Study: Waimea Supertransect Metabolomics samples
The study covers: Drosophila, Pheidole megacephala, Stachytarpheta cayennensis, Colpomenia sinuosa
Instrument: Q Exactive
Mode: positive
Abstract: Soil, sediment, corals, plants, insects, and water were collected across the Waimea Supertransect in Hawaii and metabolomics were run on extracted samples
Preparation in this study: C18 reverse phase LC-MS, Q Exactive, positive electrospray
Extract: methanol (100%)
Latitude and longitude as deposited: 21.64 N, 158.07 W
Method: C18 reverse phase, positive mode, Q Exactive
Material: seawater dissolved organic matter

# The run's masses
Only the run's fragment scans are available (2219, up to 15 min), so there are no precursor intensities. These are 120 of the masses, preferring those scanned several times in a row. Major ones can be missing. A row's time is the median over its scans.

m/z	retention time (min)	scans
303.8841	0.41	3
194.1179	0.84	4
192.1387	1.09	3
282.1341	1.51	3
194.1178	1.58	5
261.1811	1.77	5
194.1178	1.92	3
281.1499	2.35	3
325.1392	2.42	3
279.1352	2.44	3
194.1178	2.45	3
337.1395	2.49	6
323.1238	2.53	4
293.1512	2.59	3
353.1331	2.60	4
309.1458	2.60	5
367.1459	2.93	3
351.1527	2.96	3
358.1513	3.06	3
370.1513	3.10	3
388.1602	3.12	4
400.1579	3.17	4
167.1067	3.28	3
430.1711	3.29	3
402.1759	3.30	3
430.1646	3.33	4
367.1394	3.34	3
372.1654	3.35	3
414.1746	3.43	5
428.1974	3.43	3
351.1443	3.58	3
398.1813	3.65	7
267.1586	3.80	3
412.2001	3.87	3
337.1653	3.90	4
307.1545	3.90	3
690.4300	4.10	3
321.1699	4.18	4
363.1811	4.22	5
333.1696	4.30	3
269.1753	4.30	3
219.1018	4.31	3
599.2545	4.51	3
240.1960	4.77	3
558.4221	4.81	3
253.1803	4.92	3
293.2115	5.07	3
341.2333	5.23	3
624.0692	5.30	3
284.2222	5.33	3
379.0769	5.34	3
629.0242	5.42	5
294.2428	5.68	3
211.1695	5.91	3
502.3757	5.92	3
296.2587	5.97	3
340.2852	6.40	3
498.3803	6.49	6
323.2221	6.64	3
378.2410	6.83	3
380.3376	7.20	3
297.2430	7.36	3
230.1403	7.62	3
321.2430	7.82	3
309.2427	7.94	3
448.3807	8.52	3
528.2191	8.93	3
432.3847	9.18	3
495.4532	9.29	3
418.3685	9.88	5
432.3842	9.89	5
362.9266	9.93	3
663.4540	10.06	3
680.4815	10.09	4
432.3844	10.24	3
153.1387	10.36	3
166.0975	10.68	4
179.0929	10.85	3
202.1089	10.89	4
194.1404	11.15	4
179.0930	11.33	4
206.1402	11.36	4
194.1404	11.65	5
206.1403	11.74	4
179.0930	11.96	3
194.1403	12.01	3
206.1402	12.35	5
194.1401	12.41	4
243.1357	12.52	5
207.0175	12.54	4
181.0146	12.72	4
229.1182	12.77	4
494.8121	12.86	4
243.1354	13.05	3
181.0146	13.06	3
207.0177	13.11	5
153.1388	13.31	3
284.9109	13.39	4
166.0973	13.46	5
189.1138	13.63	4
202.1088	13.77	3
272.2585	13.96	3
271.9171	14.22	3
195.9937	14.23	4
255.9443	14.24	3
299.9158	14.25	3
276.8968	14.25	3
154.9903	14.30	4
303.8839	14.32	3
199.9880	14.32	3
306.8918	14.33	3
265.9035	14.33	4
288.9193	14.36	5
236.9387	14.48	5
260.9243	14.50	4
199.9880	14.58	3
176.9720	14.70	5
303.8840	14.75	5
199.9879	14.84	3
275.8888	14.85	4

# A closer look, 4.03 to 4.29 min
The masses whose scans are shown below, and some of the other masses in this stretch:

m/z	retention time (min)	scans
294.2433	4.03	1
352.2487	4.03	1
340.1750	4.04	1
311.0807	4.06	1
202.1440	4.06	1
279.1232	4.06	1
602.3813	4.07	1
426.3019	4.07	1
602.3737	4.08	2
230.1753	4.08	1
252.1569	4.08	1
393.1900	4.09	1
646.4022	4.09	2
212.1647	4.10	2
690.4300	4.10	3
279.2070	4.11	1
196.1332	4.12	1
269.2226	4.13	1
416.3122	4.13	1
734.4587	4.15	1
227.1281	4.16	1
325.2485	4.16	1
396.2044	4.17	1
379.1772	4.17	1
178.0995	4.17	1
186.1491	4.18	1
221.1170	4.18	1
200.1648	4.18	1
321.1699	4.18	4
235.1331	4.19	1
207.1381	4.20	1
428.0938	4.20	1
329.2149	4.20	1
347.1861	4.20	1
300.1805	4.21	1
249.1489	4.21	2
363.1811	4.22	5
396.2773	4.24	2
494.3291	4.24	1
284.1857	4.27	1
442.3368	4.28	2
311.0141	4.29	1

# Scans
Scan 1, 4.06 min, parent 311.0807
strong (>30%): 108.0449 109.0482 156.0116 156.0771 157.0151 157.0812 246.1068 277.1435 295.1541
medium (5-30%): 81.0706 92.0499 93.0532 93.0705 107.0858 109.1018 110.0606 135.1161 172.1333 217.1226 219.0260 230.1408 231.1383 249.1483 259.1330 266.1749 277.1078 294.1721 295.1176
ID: [M+H]+ of C12H14N4O4S; probably Sulfadimethoxine, COc1cc(NS(=O)(=O)c2ccc(N)cc2)nc(OC)n1 or a near isomer. Likely class: Benzene and substituted derivatives.
Possible structures for C12H14N4O4S [M+H]+ (probability):
  Sulfadimethoxine, COc1cc(NS(=O)(=O)c2ccc(N)cc2)nc(OC)n1: 0.34
  Sulfadoxine, COc1ncnc(NS(=O)(=O)c2ccc(N)cc2)c1OC: 0.15
  something else: 0.51
Assigned peaks:
  217.1226 C12H15N3O+•
  156.0771 C6H10N3O2+
  156.0116 C6H6NO2S+
  110.0606 C6H8NO+
  109.1018 C8H13+
  108.0449 C6H6NO+
  107.0858 C8H11+
  93.0705 C7H9+
  92.0499 C6H6N+
  81.0706 C6H9+

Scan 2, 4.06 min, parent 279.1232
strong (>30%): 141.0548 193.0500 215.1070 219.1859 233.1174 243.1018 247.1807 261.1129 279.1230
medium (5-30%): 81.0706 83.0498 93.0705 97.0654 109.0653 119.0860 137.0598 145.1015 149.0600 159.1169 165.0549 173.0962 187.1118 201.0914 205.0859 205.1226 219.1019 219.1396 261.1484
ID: Ion formula C15H19O5+; adduct and structure open.
Assigned peaks:
  279.1230 C15H19O5+ (precursor)
  261.1129 C15H17O4+ (loss of H2O)
  243.1018 C15H15O3+ (loss of 2 H2O)
  233.1174 C14H17O3+ (loss of CH2O2)
  219.1019 C13H15O3+ (loss of C2H4O2)
  215.1070 C14H15O2+ (loss of CH2O2 + H2O)
  205.1226 C13H17O2+ (loss of C2H2O3)
  205.0859 C12H13O3+ (loss of C3H6O2)
  201.0914 C13H13O2+ (loss of C2H6O3)
  193.0500 C10H9O4+ (loss of C5H10O)
  187.1118 C13H15O+ (loss of C2H4O4)
  173.0962 C12H13O+
  165.0549 C9H9O3+
  159.1169 C12H15+
  149.0600 C9H9O2+
  145.1015 C11H13+
  141.0548 C7H9O3+
  137.0598 C8H9O2+
  119.0860 C9H11+
  109.0653 C7H9O+
  97.0654 C6H9O+
  93.0705 C7H9+
  83.0498 C5H7O+
  81.0706 C6H9+

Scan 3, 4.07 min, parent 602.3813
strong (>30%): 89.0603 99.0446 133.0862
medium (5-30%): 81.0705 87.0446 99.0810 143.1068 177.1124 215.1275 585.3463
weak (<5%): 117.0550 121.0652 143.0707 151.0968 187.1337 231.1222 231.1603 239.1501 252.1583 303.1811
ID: By mass alone: 133.0862 C6H13O3+, 99.0810 C6H11O+, 99.0446 C5H7O2+, 89.0603 C4H9O2+, 87.0446 C4H7O2+, 81.0705 C6H9+. Formula candidates: C33H52N3O7+, score 0.16.

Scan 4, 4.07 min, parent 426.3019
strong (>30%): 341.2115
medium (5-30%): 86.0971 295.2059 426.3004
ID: Ion C27H40NO3+, likely [M+H]+ of C27H39NO3; structure open.
Assigned peaks:
  426.3004 C27H40NO3+ (precursor)
  341.2115 C22H29O3+ (loss of C5H11N)
  295.2059 C21H27O+
  86.0971 C5H12N+

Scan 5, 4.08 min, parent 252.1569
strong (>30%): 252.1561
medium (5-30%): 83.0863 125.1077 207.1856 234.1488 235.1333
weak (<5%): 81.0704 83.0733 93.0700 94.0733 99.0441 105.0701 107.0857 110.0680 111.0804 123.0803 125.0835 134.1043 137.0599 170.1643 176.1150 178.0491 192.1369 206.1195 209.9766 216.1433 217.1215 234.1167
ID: Losses from the precursor: H2O + NH3 to 217.1215, C2H4O2 to 192.1369. By mass alone: 83.0863 C6H11+, 81.0704 C6H9+.

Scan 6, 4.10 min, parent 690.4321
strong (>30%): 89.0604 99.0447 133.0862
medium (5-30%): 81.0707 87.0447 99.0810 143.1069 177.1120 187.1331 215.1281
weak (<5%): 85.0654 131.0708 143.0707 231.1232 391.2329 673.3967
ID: By mass alone: 143.1069 C8H15O2+, 133.0862 C6H13O3+, 99.0810 C6H11O+, 99.0447 C5H7O2+, 89.0604 C4H9O2+, 87.0447 C4H7O2+, 81.0707 C6H9+. Formula candidates: C37H60N3O9+, score 0.20.

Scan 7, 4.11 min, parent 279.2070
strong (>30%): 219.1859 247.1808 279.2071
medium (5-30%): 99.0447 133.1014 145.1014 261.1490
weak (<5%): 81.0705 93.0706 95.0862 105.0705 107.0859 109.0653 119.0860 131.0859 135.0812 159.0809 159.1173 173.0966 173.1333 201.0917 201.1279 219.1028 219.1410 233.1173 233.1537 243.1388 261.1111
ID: Losses from the precursor: CH4O to 247.1808, C2H4O2 to 219.1859. Formula candidates: C16H27N2O2+, score 0.53. If right, neutral C16H26N2O2, [M+H]+. Assuming C16H27N2O2+: peaks explained: 247.1808 C15H23N2O+, 233.1537 C15H21O2+, 219.1859 C14H23N2+, 173.1333 C13H17+, 159.1173 C12H15+, 145.1014 C11H13+, 133.1014 C10H13+, 119.0860 C9H11+, 109.0653 C7H9O+, 99.0447 C5H7O2+, 95.0862 C7H11+, 93.0706 C7H9+, 81.0705 C6H9+.

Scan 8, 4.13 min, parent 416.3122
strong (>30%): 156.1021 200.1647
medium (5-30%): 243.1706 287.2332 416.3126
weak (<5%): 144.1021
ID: Formula candidates: C21H42N3O5+, score 0.79. If right, neutral C21H41N3O5, [M+H]+. Assuming C21H42N3O5+: fragments: 287.2332 C15H31N2O3+, 243.1706 C12H23N2O3+, 200.1647 C11H22NO2+, 156.1021 C8H14NO2+.

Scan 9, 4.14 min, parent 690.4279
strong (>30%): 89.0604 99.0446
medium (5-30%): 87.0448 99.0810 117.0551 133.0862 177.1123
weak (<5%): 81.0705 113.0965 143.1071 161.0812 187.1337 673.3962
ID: Ion C31H64NO15+, likely [M+NH4]+ of C31H60O15; structure open.
Possible structures for C31H60O15 [M+NH4]+ (probability):
  C#CCOCCOCCOCCOCCOCCOCCOCCOCCOCCOCCOCCOCCOCCOCCO: 0.19
  C=CC(=O)OCCOCCOCCOCCOCCOCCOCCOCCOCCOCCOCCOCCOCCOCC: 0.06
  something else: 0.75
Assigned peaks:
  177.1123 C8H17O4+
  133.0862 C6H13O3+
  117.0551 C5H9O3+
  99.0810 C6H11O+
  99.0446 C5H7O2+
  89.0604 C4H9O2+
  87.0448 C4H7O2+
  81.0705 C6H9+

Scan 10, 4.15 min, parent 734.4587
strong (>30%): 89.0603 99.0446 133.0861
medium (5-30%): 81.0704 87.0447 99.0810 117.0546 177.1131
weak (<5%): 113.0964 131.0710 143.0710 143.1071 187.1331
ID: By mass alone: 117.0546 C5H9O3+, 99.0810 C6H11O+, 99.0446 C5H7O2+, 89.0603 C4H9O2+, 87.0447 C4H7O2+, 81.0704 C6H9+. Formula candidates: C39H64N3O10+, score 0.12.

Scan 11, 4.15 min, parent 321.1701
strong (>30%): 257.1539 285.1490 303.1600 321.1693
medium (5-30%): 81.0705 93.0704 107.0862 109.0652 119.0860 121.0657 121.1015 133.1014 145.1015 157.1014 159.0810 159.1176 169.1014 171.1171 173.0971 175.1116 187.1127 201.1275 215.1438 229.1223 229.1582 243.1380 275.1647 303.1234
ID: Ion C18H25O5+, likely [M+H]+ of C18H24O5; structure open.
Assigned peaks:
  321.1693 C18H25O5+ (precursor)
  303.1600 C18H23O4+ (loss of H2O)
  285.1490 C18H21O3+ (loss of 2 H2O)
  275.1647 C17H23O3+ (loss of CH2O2)
  257.1539 C17H21O2+ (loss of CH2O2 + H2O)
  229.1223 C15H17O2+ (loss of C3H8O3)
  215.1438 C15H19O+
  201.1275 C14H17O+
  187.1127 C13H15O+
  175.1116 C12H15O+
  173.0971 C12H13O+
  171.1171 C13H15+
  169.1014 C13H13+
  159.1176 C12H15+
  159.0810 C11H11O+
  157.1014 C12H13+
  145.1015 C11H13+
  133.1014 C10H13+
  121.1015 C9H13+
  121.0657 C8H9O+
  119.0860 C9H11+
  109.0652 C7H9O+
  107.0862 C8H11+
  93.0704 C7H9+
  81.0705 C6H9+

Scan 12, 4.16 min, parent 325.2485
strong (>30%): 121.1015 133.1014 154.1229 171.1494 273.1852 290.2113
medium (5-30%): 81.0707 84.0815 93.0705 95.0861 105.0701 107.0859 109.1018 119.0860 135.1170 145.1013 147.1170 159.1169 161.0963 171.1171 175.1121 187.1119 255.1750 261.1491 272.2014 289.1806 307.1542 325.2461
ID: Ion C18H33N2O3+, likely [M+H]+ of C18H32N2O3; structure open. A better scan would help confirm this.
Assigned peaks:
  325.2461 C18H33N2O3+ (precursor)
  272.2014 C18H26NO+ (loss of 2 H2O + NH3)
  175.1121 C12H15O+
  171.1494 C9H19N2O+
  171.1171 C13H15+
  161.0963 C11H13O+
  159.1169 C12H15+
  154.1229 C9H16NO+
  147.1170 C11H15+
  145.1013 C11H13+
  135.1170 C10H15+
  133.1014 C10H13+
  121.1015 C9H13+
  119.0860 C9H11+
  109.1018 C8H13+
  107.0859 C8H11+
  105.0701 C8H9+
  95.0861 C7H11+
  93.0705 C7H9+
  84.0815 C5H10N+
  81.0707 C6H9+

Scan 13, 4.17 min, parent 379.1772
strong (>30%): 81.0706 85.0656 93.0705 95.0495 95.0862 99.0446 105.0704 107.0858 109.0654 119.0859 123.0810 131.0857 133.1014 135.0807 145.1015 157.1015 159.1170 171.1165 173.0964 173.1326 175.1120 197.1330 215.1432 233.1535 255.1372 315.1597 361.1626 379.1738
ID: By mass alone: 173.1326 C13H17+, 159.1170 C12H15+, 157.1015 C12H13+, 145.1015 C11H13+, 135.0807 C9H11O+, 133.1014 C10H13+, 131.0857 C10H11+, 123.0810 C8H11O+, 119.0859 C9H11+, 109.0654 C7H9O+, 107.0858 C8H11+, 105.0704 C8H9+, 99.0446 C5H7O2+, 95.0862 C7H11+, 95.0495 C6H7O+, 93.0705 C7H9+, 85.0656 C5H9O+, 81.0706 C6H9+. Formula candidates: C21H23N4O3+, score 0.42.

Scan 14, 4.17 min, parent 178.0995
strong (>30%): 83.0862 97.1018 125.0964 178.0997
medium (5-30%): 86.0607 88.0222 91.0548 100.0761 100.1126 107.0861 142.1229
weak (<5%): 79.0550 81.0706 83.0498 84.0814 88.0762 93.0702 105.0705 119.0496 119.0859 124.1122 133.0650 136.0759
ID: Tentatively 8-chlorooctanamide, NC(=O)CCCCCCCCl (C8H16ClNO, [M+H]+).
Possible structures for C8H16ClNO [M+H]+ (probability):
  8-chlorooctanamide, NC(=O)CCCCCCCCl: 0.64
  something else: 0.36
Assigned peaks:
  178.0997 C8H17ClNO+ (precursor)
  142.1229 C8H16NO+ (loss of HCl)
  100.1126 C6H14N+ (loss of C2H3ClO)
  100.0761 C5H10NO+ (loss of C3H7Cl)
  97.1018 C7H13+ (loss of CH4ClNO)
  86.0607 C4H8NO+ (loss of C4H9Cl)
  83.0862 C6H11+ (loss of C2H6ClNO)
  81.0706 C6H9+
  79.0550 C6H7+

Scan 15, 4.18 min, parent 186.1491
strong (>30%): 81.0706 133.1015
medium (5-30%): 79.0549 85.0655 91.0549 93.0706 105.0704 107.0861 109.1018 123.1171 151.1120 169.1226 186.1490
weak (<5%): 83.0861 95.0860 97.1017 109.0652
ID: Ion formula C10H20NO2+; adduct and structure open.
Assigned peaks:
  186.1490 C10H20NO2+ (precursor)
  169.1226 C10H17O2+ (loss of NH3)
  151.1120 C10H15O+ (loss of H2O + NH3)
  133.1015 C10H13+ (loss of 2 H2O + NH3)
  123.1171 C9H15+ (loss of CH5NO2)
  109.1018 C8H13+ (loss of C2H7NO2)
  107.0861 C8H11+
  105.0704 C8H9+
  95.0860 C7H11+ (loss of C3H9NO2)
  93.0706 C7H9+
  91.0549 C7H7+
  85.0655 C5H9O+
  83.0861 C6H11+
  81.0706 C6H9+
  79.0549 C6H7+

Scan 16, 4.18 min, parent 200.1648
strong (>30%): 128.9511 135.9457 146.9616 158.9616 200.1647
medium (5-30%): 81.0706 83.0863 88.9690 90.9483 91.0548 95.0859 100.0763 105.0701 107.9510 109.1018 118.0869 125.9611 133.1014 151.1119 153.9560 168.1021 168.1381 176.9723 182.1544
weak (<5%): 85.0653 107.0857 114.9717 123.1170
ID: Ion formula probably C11H22NO2+. A better scan would help confirm this. Some main peaks are unassigned, so the spectrum may be mixed.

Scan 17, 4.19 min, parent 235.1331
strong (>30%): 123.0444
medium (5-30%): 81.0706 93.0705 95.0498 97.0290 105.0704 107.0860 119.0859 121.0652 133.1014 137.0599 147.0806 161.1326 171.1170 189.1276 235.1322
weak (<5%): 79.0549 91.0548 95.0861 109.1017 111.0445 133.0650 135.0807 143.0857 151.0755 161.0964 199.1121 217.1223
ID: Ion formula C14H19O3+; adduct and structure open.
Assigned peaks:
  235.1322 C14H19O3+ (precursor)
  199.1121 C14H15O+ (loss of 2 H2O)
  189.1276 C13H17O+ (loss of CH2O2)
  171.1170 C13H15+ (loss of CH2O2 + H2O)
  161.1326 C12H17+ (loss of C2H2O3)
  147.0806 C10H11O+ (loss of C4H8O2)
  137.0599 C8H9O2+ (loss of C6H10O)
  133.1014 C10H13+
  123.0444 C7H7O2+
  121.0652 C8H9O+
  119.0859 C9H11+
  111.0445 C6H7O2+
  109.1017 C8H13+
  107.0860 C8H11+
  105.0704 C8H9+
  97.0290 C5H5O2+
  95.0861 C7H11+
  95.0498 C6H7O+
  93.0705 C7H9+
  81.0706 C6H9+
  79.0549 C6H7+

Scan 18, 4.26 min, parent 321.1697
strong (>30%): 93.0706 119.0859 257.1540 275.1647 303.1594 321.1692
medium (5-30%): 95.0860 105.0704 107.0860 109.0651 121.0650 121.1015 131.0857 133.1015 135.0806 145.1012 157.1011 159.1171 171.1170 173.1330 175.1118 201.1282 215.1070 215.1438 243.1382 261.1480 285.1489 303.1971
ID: Ion C18H25O5+, likely [M+H]+ of C18H24O5; structure open.
Assigned peaks:
  321.1692 C18H25O5+ (precursor)
  303.1594 C18H23O4+ (loss of H2O)
  285.1489 C18H21O3+ (loss of 2 H2O)
  275.1647 C17H23O3+ (loss of CH2O2)
  257.1540 C17H21O2+ (loss of CH2O2 + H2O)
  243.1382 C16H19O2+ (loss of C2H6O3)
  215.1438 C15H19O+
  215.1070 C14H15O2+
  201.1282 C14H17O+
  175.1118 C12H15O+
  173.1330 C13H17+
  171.1170 C13H15+
  159.1171 C12H15+
  157.1011 C12H13+
  145.1012 C11H13+
  135.0806 C9H11O+
  133.1015 C10H13+
  131.0857 C10H11+
  121.1015 C9H13+
  121.0650 C8H9O+
  119.0859 C9H11+
  109.0651 C7H9O+
  107.0860 C8H11+
  105.0704 C8H9+
  95.0860 C7H11+
  93.0706 C7H9+

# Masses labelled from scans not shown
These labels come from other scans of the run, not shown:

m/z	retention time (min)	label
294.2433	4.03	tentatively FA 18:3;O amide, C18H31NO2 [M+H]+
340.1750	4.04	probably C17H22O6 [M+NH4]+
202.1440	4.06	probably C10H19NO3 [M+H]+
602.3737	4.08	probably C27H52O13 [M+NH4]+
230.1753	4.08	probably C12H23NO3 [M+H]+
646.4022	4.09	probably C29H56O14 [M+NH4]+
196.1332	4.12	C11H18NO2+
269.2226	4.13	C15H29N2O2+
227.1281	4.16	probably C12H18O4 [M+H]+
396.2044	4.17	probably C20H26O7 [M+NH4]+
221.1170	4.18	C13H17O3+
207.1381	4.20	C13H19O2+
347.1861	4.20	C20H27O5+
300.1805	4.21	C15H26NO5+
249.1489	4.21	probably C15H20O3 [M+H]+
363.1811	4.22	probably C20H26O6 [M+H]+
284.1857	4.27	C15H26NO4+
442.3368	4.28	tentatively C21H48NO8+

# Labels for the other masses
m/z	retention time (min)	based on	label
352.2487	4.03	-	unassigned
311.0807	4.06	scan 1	likely Sulfadimethoxine or an isomer, C12H14N4O4S [M+H]+, often an added standard
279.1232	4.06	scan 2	C15H19O5+
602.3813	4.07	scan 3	unassigned
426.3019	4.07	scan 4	probably C27H39NO3 [M+H]+
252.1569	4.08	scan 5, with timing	probably [M+Na]+ of the molecule that gives 230.1753 (C12H23NO3)
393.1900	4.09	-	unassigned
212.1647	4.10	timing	probably [M+H-H2O]+ of the molecule that gives 230.1753 (C12H23NO3)
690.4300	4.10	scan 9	probably C31H60O15 [M+NH4]+
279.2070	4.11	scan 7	unassigned
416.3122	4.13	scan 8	unassigned
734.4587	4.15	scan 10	unassigned
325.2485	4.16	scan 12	probably C18H32N2O3 [M+H]+
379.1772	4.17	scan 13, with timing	probably [M+H]+ of the molecule that gives 396.2044 (C20H26O7)
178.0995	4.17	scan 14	tentatively 8-chlorooctanamide, C8H16ClNO [M+H]+
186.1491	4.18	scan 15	C10H20NO2+
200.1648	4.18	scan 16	tentatively C11H22NO2+ (the spectrum may be mixed)
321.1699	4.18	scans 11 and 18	probably C18H24O5 [M+H]+
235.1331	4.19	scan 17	C14H19O3+
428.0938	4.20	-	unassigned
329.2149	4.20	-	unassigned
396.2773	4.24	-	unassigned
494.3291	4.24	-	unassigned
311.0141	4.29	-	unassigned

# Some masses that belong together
- At 4.08 min, 3 masses probably come from one molecule, C12H23NO3: 230.1753 [M+H]+, 252.1569 [M+Na]+ and 212.1647 [M+H-H2O]+.
- At 4.17 min, 2 masses probably come from one molecule, C20H26O7: 396.2044 [M+NH4]+ and 379.1772 [M+H]+.